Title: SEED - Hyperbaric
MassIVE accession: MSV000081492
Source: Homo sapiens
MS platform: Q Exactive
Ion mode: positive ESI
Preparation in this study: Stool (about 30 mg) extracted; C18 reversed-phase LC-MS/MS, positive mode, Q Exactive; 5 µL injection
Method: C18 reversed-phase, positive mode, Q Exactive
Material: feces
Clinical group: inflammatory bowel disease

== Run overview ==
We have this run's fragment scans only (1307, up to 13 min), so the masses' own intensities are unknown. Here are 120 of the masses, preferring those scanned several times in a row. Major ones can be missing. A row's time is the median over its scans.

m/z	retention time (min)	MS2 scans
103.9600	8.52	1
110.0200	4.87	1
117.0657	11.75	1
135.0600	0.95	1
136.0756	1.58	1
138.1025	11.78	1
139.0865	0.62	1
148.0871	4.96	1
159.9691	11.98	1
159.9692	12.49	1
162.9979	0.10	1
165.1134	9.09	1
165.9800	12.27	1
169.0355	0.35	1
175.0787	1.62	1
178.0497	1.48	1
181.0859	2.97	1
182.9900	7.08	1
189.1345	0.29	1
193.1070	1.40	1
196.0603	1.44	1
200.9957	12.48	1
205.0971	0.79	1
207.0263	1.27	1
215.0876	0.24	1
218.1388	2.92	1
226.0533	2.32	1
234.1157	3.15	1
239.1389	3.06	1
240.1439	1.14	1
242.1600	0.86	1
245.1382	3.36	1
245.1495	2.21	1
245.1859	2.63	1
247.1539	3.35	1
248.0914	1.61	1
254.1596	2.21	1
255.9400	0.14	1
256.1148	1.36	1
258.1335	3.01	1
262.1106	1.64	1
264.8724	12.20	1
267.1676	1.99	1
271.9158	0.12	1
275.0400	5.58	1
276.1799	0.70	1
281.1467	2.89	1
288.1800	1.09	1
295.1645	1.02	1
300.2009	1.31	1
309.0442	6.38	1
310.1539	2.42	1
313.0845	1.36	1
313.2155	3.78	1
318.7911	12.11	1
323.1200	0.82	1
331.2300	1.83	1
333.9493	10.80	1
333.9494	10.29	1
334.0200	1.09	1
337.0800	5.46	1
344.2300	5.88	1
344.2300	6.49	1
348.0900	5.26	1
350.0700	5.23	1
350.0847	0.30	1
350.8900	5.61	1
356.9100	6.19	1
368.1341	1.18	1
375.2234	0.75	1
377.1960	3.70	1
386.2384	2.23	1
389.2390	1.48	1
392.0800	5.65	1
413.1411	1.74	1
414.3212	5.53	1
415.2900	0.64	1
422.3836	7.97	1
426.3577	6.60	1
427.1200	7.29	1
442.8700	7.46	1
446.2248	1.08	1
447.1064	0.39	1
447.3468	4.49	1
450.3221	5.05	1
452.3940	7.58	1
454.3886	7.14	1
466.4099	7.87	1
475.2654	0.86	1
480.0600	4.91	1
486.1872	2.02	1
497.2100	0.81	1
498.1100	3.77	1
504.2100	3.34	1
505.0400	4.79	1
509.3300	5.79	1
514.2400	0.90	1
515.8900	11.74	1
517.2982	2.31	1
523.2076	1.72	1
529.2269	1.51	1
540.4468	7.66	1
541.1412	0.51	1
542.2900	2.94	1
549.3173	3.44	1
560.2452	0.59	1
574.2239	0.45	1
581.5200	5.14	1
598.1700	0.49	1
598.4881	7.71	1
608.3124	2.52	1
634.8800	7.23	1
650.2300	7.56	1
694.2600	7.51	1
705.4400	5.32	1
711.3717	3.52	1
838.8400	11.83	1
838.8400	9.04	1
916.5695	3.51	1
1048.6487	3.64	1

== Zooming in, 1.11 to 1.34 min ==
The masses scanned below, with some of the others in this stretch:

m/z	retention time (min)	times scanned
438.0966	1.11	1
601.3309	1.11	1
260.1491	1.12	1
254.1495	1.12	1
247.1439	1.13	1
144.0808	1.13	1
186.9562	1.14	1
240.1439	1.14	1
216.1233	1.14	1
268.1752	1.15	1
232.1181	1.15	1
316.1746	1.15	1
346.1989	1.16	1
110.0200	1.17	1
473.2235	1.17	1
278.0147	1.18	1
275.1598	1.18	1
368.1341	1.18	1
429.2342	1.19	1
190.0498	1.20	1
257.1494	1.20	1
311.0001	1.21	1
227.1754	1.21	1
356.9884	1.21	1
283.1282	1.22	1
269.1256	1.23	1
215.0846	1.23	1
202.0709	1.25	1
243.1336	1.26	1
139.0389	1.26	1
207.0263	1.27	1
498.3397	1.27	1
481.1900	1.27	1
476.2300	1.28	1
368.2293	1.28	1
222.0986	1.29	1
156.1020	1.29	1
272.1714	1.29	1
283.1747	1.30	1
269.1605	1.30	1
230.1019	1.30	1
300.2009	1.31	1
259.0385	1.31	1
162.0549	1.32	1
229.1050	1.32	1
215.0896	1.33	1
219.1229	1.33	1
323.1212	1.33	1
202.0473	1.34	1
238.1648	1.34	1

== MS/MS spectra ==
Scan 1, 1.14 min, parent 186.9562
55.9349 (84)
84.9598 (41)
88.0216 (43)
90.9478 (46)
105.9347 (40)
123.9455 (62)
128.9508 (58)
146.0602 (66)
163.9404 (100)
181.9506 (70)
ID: Likely inorganic or metal-containing ion. Estimated probability 0.80.

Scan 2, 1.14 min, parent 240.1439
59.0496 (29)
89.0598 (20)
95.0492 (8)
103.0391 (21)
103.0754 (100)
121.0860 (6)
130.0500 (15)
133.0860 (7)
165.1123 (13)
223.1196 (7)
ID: The ion is C9H22NO6+. Estimated probability 0.99.
Peak assignments:
59.0496 C3H7O+
89.0598 C4H9O2+
95.0492 C6H7O+
103.0391 C4H7O3+
103.0754 C5H11O2+
121.0860 C5H13O3+
133.0860 C6H13O3+
165.1123 C7H17O4+

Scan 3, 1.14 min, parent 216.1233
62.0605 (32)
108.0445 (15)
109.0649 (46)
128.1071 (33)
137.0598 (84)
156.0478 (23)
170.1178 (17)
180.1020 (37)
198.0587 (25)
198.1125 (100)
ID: The ion is C10H18NO4+. Estimated probability 1.00.
Peak assignments:
62.0605 C2H8NO+
108.0445 C6H6NO+
109.0649 C7H9O+
128.1071 C7H14NO+
137.0598 C8H9O2+
170.1178 C9H16NO2+
180.1020 C10H14NO2+
198.1125 C10H16NO3+

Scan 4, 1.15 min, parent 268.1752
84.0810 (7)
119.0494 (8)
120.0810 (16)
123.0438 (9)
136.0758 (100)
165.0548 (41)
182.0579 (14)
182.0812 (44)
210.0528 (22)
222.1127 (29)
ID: Ion formula probably C11H26NO6+. The call may need more than this one scan. Some main peaks are unassigned, so the spectrum may be mixed.

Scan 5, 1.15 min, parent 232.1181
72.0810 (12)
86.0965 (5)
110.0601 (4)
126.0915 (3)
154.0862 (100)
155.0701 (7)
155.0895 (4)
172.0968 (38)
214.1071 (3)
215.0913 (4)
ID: The ion is C10H18NO5+. Estimated probability 0.99.
Peak assignments:
72.0810 C4H10N+
86.0965 C5H12N+
154.0862 C8H12NO2+
155.0701 C8H11O3+
172.0968 C8H14NO3+
215.0913 C10H15O5+

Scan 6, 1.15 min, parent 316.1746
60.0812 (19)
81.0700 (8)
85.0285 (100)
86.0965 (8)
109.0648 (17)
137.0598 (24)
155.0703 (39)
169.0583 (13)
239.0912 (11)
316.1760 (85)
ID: CAR 8:2;O2, C15H25NO6, [M+H]+; acylcarnitine by its class-specific fragments.
Peak assignments:
60.0812 C3H10N+
81.0700 C6H9+
85.0285 C4H5O2+
86.0965 C5H12N+
109.0648 C7H9O+
137.0598 C8H9O2+
155.0703 C8H11O3+
239.0912 C12H15O5+
316.1760 precursor

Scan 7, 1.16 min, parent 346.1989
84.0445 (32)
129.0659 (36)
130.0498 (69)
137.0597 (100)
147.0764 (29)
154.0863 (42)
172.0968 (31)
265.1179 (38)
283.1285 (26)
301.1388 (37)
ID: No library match. Formula: undetermined. Fragments with one fitting formula: 172.0968 C8H14NO3+, 154.0863 C8H12NO2+, 147.0764 C5H11N2O3+, 130.0498 C5H8NO3+, 129.0659 C5H9N2O2+, 84.0445 C4H6NO+. Often a marker: 84.0445 (glutamate or glutamine fragment); isomers are possible.

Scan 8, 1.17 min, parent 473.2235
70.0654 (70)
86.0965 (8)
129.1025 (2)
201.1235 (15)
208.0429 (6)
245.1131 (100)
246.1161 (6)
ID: The ion is C20H33N4O9+. Estimated probability 0.99. Class: Polypeptides.
Peak assignments:
70.0654 C4H8N+
86.0965 C5H12N+
201.1235 C9H17N2O3+
245.1131 C10H17N2O5+

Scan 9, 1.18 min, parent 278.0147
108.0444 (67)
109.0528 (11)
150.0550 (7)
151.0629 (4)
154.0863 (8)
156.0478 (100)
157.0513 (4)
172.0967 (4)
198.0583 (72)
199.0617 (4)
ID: [M+H]+ of C9H11NO5S2; best candidate, uncertain: 3-(methylthio)acetaminophen sulfate, CSc1cc(NC(C)=O)ccc1OS(=O)(=O)O. Estimated probability 0.58. Class: Organic sulfuric acids and derivatives.
Peak assignments:
108.0444 C6H6NO+
109.0528 C6H7NO+•
150.0550 C8H8NO2+
154.0863 C8H12NO2+
156.0478 C7H10NOS+
198.0583 C9H12NO2S+
Structure candidates for C9H11NO5S2 [M+H]+, most likely first:
3-(methylthio)acetaminophen sulfate, CSc1cc(NC(C)=O)ccc1OS(=O)(=O)O, p=0.58
other, p=0.42

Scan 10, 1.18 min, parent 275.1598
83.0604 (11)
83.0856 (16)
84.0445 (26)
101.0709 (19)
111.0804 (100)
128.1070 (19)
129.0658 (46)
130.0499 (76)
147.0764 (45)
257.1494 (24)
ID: C12H23N2O5+; most likely C12H22N2O5 as [M+H]+. No structure assigned. Estimated probability 0.99. Class: Carboxylic acids and derivatives.
Peak assignments:
83.0604 C4H7N2+
83.0856 C6H11+
84.0445 C4H6NO+
101.0709 C4H9N2O+
111.0804 C7H11O+
128.1070 C7H14NO+
129.0658 C5H9N2O2+
130.0499 C5H8NO3+
147.0764 C5H11N2O3+
257.1494 C12H21N2O4+

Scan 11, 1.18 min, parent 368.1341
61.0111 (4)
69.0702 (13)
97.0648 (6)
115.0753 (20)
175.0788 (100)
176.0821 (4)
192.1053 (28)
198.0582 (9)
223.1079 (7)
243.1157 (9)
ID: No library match. Formula: undetermined. Fragments with one fitting formula: 115.0753 C6H11O2+, 97.0648 C6H9O+, 69.0702 C5H9+.

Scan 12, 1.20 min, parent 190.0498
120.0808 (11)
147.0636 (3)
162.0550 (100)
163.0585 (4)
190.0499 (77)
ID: [M+H]+ of C10H7NO3; best candidate, uncertain: Kynurenic acid, O=C(O)c1cc(=O)c2ccccc2[nH]1. Estimated probability 0.50.
Peak assignments:
162.0550 C9H8NO2+
190.0499 precursor
Structure candidates for C10H7NO3 [M+H]+, most likely first:
Kynurenic acid, O=C(O)c1cc(=O)c2ccccc2[nH]1, p=0.50
8-hydroxy-2-quinolinecarboxylic acid, O=C(O)c1ccc2cccc(O)c2n1, p=0.07
other, p=0.43

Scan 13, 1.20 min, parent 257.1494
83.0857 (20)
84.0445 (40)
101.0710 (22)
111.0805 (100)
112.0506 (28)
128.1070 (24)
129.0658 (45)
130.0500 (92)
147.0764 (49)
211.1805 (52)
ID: Comes out with scan 10, and together they fit one molecule, C12H22N2O5, as [M+H]+ there and [M+H-H2O]+ here. So this ion is probably C12H21N2O4+.
Peak assignments:
83.0857 C6H11+
84.0445 C4H6NO+
101.0710 C4H9N2O+
111.0805 C7H11O+
128.1070 C7H14NO+
129.0658 C5H9N2O2+
130.0500 C5H8NO3+
147.0764 C5H11N2O3+

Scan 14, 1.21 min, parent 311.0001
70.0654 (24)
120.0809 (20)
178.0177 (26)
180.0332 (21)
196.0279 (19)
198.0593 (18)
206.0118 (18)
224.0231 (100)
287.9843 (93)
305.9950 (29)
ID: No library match. Formula: undetermined. Fragments with one fitting formula: 70.0654 C4H8N+. Often a marker: 70.0654 (proline immonium); isomers are possible.

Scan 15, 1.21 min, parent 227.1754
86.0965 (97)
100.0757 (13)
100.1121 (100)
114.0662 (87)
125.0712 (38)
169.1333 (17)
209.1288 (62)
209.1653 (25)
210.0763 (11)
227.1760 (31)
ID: C12H23N2O2+; most likely C12H22N2O2 as [M+H]+. No structure assigned. This scan alone may not settle the call. Estimated probability 0.80.
Peak assignments:
86.0965 C5H12N+
100.0757 C5H10NO+
100.1121 C6H14N+
125.0712 C6H9N2O+
169.1333 C9H17N2O+
209.1653 C12H21N2O+
227.1760 precursor
Structure candidates for C12H22N2O2 [M+H]+, most likely first:
1,8-diazacyclotetradecane-2,7-dione, O=C1CCCCC(=O)NCCCCCCN1, p=0.35
other, p=0.65

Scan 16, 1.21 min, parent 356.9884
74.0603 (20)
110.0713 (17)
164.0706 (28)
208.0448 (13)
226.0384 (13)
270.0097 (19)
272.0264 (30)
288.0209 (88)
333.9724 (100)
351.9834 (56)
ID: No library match. Formula: undetermined. Fragments with one fitting formula: 110.0713 C5H8N3+, 74.0603 C3H8NO+. Often a marker: 110.0713 (histidine immonium); isomers are possible.

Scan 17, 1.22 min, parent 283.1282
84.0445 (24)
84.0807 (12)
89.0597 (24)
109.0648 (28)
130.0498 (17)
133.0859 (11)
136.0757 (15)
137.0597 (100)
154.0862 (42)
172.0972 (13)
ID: The ion is C13H19N2O5+. Estimated probability 0.99.
Peak assignments:
84.0445 C4H6NO+
84.0807 C5H10N+
89.0597 C4H9O2+
109.0648 C7H9O+
130.0498 C5H8NO3+
133.0859 C6H13O3+
136.0757 C8H10NO+
137.0597 C8H9O2+
154.0862 C8H12NO2+
172.0972 C8H14NO3+

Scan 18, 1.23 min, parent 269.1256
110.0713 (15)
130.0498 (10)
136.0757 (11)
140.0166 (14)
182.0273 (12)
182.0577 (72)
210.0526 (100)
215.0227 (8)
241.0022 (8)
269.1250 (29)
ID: C14H18N2NaO2+; most likely C14H18N2O2 as [M+Na]+. No structure assigned. Estimated probability 0.82.
Peak assignments:
136.0757 C8H10NO+
182.0577 C10H9NNaO+
210.0526 C11H9NNaO2+
269.1250 precursor

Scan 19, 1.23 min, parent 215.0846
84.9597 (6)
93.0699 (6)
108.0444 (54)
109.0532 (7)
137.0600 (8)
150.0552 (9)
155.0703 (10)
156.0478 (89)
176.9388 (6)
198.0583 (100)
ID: The ion is C9H15N2O2S+. Estimated probability 1.00.
Peak assignments:
93.0699 C7H9+
108.0444 C6H6NO+
137.0600 C8H9O2+
150.0552 C8H8NO2+
156.0478 C7H10NOS+
198.0583 C9H12NO2S+

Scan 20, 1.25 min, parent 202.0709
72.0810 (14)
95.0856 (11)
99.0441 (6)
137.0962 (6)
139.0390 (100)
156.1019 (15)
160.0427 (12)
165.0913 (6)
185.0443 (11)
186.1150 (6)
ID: The ion is C8H12NO5+. Estimated probability 0.95.
Peak assignments:
72.0810 C4H10N+
95.0856 C7H11+
99.0441 C5H7O2+
139.0390 C7H7O3+
185.0443 C8H9O5+
Structure candidates for C8H8O5 [M+NH4]+, most likely first:
3,4-Dihydroxymandelic acid, O=C(O)C(O)c1ccc(O)c(O)c1, p=0.26
other, p=0.74

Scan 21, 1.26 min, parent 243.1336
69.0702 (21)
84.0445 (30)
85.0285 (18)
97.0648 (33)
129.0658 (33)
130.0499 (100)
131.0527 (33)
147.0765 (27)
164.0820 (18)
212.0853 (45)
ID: C11H19N2O4+; most likely C11H18N2O4 as [M+H]+. No structure assigned. Estimated probability 0.97. Class: Carboxylic acids and derivatives.
Peak assignments:
69.0702 C5H9+
84.0445 C4H6NO+
85.0285 C4H5O2+
97.0648 C6H9O+
129.0658 C5H9N2O2+
130.0499 C5H8NO3+
147.0765 C5H11N2O3+

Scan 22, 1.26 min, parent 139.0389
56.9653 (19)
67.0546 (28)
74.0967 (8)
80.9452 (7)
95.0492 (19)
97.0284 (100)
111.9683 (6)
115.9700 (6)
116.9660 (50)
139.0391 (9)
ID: The ion is C7H7O3+. Estimated probability 0.98.
Peak assignments:
67.0546 C5H7+
95.0492 C6H7O+
97.0284 C5H5O2+
139.0391 precursor

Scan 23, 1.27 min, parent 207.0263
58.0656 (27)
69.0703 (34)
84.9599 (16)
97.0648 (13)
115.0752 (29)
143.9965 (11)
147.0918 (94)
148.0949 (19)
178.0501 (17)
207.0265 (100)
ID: The ion is C8H8NaO5+. This ion alone may not settle the call. Some main peaks are unassigned, so the spectrum may be mixed.

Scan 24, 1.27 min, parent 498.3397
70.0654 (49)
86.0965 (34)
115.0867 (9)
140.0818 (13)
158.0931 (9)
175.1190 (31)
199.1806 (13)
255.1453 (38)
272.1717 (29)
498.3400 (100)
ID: The ion is C23H44N7O5+. Estimated probability 1.00. Class: Polypeptides.
Peak assignments:
70.0654 C4H8N+
86.0965 C5H12N+
115.0867 C5H11N2O+
140.0818 C6H10N3O+
158.0931 C6H12N3O2+
175.1190 C6H15N4O2+
199.1806 C11H23N2O+
255.1453 C11H19N4O3+
272.1717 C11H22N5O3+
498.3400 precursor

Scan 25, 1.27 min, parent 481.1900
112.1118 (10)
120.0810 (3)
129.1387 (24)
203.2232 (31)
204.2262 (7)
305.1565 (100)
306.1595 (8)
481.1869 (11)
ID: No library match. Ranked ion formulas (unconfirmed): C25H29N4O4S+ 0.15. Fragments with one fitting formula: 129.1387 C7H17N2+, 112.1118 C7H14N+.

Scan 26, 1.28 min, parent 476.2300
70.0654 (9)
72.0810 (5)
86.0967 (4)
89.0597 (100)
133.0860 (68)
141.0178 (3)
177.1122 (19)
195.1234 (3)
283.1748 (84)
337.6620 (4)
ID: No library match. Ranked ion formulas (unconfirmed): C22H38NO8S+ 0.17. Fragments with one fitting formula: 133.0860 C6H13O3+, 89.0597 C4H9O2+, 72.0810 C4H10N+, 70.0654 C4H8N+. Often a marker: 133.0860 (polyethylene glycol unit), 89.0597 (polyethylene glycol unit); isomers are possible.

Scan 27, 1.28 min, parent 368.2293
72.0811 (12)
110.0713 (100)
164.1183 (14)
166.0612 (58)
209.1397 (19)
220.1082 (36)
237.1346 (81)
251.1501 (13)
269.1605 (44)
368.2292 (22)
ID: [M+H]+ of C17H29N5O4; a weak lead is CC(C)CC(NC(=O)C(Cc1cnc[nH]1)NC(=O)C(N)C(C)C)C(=O)O or something close to it. Estimated probability 0.52. Class: Polypeptides.
Peak assignments:
72.0811 C4H10N+
110.0713 C5H8N3+
164.1183 C9H14N3+
166.0612 C7H8N3O2+
209.1397 C10H17N4O+
220.1082 C11H14N3O2+
237.1346 C11H17N4O2+
251.1501 C12H19N4O2+
269.1605 C12H21N4O3+
368.2292 precursor
Structure candidates for C17H29N5O4 [M+H]+, most likely first:
CCC(C)C(NC(=O)C(Cc1cnc[nH]1)NC(=O)C(N)C(C)C)C(=O)O, p=0.12
CC(C)CC(NC(=O)C(Cc1cnc[nH]1)NC(=O)C(N)C(C)C)C(=O)O, p=0.12
other, p=0.76

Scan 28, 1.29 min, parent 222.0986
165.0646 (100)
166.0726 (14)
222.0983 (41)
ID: C9H12N5O2+; most likely C9H11N5O2 as [M+H]+. No structure assigned. Estimated probability 0.99. Class: Pteridines and derivatives.
Peak assignments:
165.0646 C6H7N5O+•
166.0726 C6H8N5O+
222.0983 precursor

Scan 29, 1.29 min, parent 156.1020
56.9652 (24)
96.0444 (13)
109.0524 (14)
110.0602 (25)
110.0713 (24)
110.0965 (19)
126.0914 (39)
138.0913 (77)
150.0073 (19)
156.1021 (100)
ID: The ion is C8H14NO2+. Estimated probability 0.99.
Peak assignments:
96.0444 C5H6NO+
109.0524 C6H7NO+•
110.0602 C6H8NO+
110.0965 C7H12N+
126.0914 C7H12NO+
138.0913 C8H12NO+
156.1021 precursor

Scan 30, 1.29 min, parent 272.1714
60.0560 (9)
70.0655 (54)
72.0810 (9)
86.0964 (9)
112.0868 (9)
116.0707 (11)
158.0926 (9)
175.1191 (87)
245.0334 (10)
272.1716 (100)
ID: The ion is C11H22N5O3+. Estimated probability 1.00. Class: Carboxylic acids and derivatives.
Peak assignments:
70.0655 C4H8N+
72.0810 C4H10N+
86.0964 C5H12N+
112.0868 C5H10N3+
116.0707 C5H10NO2+
158.0926 C6H12N3O2+
175.1191 C6H15N4O2+
272.1716 precursor

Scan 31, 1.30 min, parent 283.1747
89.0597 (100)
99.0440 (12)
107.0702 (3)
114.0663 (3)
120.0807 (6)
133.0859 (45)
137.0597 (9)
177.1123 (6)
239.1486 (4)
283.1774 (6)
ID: Tentative: Hexaethylene glycol (C12H26O7, [M+H]+), OCCOCCOCCOCCOCCOCCO, or a close isomer.
Peak assignments:
89.0597 C4H9O2+
133.0859 C6H13O3+
177.1123 C8H17O4+
239.1486 C10H23O6+
283.1774 precursor

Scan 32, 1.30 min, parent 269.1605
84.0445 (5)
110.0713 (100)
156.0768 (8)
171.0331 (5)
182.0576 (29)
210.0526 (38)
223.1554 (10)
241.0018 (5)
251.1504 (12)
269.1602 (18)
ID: C12H21N4O3+; most likely C12H20N4O3 as [M+H]+. No structure assigned. Estimated probability 0.92. Class: Carboxylic acids and derivatives.
Peak assignments:
84.0445 C4H6NO+
110.0713 C5H8N3+
156.0768 C6H10N3O2+
223.1554 C11H19N4O+
251.1504 C12H19N4O2+
269.1602 precursor

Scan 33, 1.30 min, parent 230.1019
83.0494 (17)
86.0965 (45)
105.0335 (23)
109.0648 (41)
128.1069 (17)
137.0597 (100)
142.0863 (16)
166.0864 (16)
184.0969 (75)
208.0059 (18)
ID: A weak lead: FA 8:2;O2 amide of glycine, C10H15NO5, [M+H]+. Estimated probability 0.57.
Peak assignments:
83.0494 C5H7O+
86.0965 C5H12N+
105.0335 C7H5O+
109.0648 C7H9O+
128.1069 C7H14NO+
137.0597 C8H9O2+
142.0863 C7H12NO2+
166.0864 C9H12NO2+
184.0969 C9H14NO3+

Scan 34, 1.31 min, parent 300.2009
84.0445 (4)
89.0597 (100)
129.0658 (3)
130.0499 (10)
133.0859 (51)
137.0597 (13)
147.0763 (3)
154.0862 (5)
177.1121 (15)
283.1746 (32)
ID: Elutes with scan 31, and together they fit one molecule, C12H26O7, as [M+H]+ there and [M+NH4]+ here. Hexaethylene glycol, OCCOCCOCCOCCOCCOCCO or a close isomer (C12H26O7, [M+NH4]+). Estimated probability 0.92.
Peak assignments:
89.0597 C4H9O2+
133.0859 C6H13O3+
137.0597 C8H9O2+
154.0862 C8H12NO2+
283.1746 C12H27O7+
Structure candidates for C12H26O7 [M+NH4]+, most likely first:
Hexaethylene glycol, OCCOCCOCCOCCOCCOCCO, p=0.46
other, p=0.54

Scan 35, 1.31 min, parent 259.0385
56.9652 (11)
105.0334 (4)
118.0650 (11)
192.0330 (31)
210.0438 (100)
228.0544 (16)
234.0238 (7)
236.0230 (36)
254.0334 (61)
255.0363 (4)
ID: Likely metal adduct ion. Estimated probability 0.66.

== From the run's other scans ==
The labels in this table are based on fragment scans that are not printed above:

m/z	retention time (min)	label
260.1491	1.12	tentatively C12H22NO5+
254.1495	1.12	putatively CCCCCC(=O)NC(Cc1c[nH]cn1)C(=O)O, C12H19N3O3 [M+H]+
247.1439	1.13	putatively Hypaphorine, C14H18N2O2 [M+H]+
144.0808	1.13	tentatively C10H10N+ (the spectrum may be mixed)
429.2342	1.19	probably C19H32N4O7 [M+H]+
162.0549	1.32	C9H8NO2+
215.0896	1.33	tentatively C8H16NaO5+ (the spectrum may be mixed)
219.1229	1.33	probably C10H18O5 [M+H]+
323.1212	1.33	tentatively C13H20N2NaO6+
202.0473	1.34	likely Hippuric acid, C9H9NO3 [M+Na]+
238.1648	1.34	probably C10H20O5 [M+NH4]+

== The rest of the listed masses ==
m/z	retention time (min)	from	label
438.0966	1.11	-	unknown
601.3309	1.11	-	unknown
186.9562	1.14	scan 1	probably an inorganic or metal-containing ion
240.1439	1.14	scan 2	C9H22NO6+
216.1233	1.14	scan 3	C10H18NO4+
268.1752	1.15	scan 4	tentatively C11H26NO6+ (the spectrum may be mixed)
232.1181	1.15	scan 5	C10H18NO5+
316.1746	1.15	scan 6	CAR 8:2;O2, C15H25NO6 [M+H]+
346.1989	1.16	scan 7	unknown
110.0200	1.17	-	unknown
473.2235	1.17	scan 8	C20H33N4O9+
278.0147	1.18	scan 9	tentatively 3-(methylthio)acetaminophen sulfate, C9H11NO5S2 [M+H]+
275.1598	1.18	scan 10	probably C12H22N2O5 [M+H]+
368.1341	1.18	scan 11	unknown
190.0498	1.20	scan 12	tentatively Kynurenic acid, C10H7NO3 [M+H]+
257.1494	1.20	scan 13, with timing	probably [M+H-H2O]+ of the molecule that gives 275.1598 (C12H22N2O5)
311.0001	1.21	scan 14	unknown
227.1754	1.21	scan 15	probably C12H22N2O2 [M+H]+
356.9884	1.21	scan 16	unknown
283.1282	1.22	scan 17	C13H19N2O5+
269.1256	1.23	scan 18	probably C14H18N2O2 [M+Na]+
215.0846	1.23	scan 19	C9H15N2O2S+
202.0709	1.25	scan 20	C8H12NO5+
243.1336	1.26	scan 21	probably C11H18N2O4 [M+H]+
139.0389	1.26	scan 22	C7H7O3+
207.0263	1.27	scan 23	probably C8H8NaO5+ (the spectrum may be mixed)
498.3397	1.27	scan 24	C23H44N7O5+
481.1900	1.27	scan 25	unknown
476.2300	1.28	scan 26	unknown
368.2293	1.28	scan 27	tentatively CC(C)CC(NC(=O)C(Cc1cnc[nH]1)NC(=O)C(N)C(C)C)C(=O)O or an isomer, C17H29N5O4 [M+H]+
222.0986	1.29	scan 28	probably C9H11N5O2 [M+H]+
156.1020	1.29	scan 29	C8H14NO2+
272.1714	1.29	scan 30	C11H22N5O3+
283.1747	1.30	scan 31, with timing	probably [M+H]+ of the molecule that gives 300.2009 (Hexaethylene glycol or an isomer), usually a lab contaminant
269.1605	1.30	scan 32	probably C12H20N4O3 [M+H]+
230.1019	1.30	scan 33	tentatively FA 8:2;O2 amide of glycine, C10H15NO5 [M+H]+
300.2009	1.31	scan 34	Hexaethylene glycol or an isomer, C12H26O7 [M+NH4]+, usually a lab contaminant
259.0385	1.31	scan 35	probably a metal adduct ion
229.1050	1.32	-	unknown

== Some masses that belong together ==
- At 1.18 min, 2 masses probably come from one molecule, C12H22N2O5: 275.1598 [M+H]+ and 257.1494 [M+H-H2O]+.
- At 1.31 min, 2 masses probably come from one molecule, Hexaethylene glycol or an isomer (C12H26O7), usually a lab contaminant: 300.2009 [M+NH4]+ and 283.1747 [M+H]+.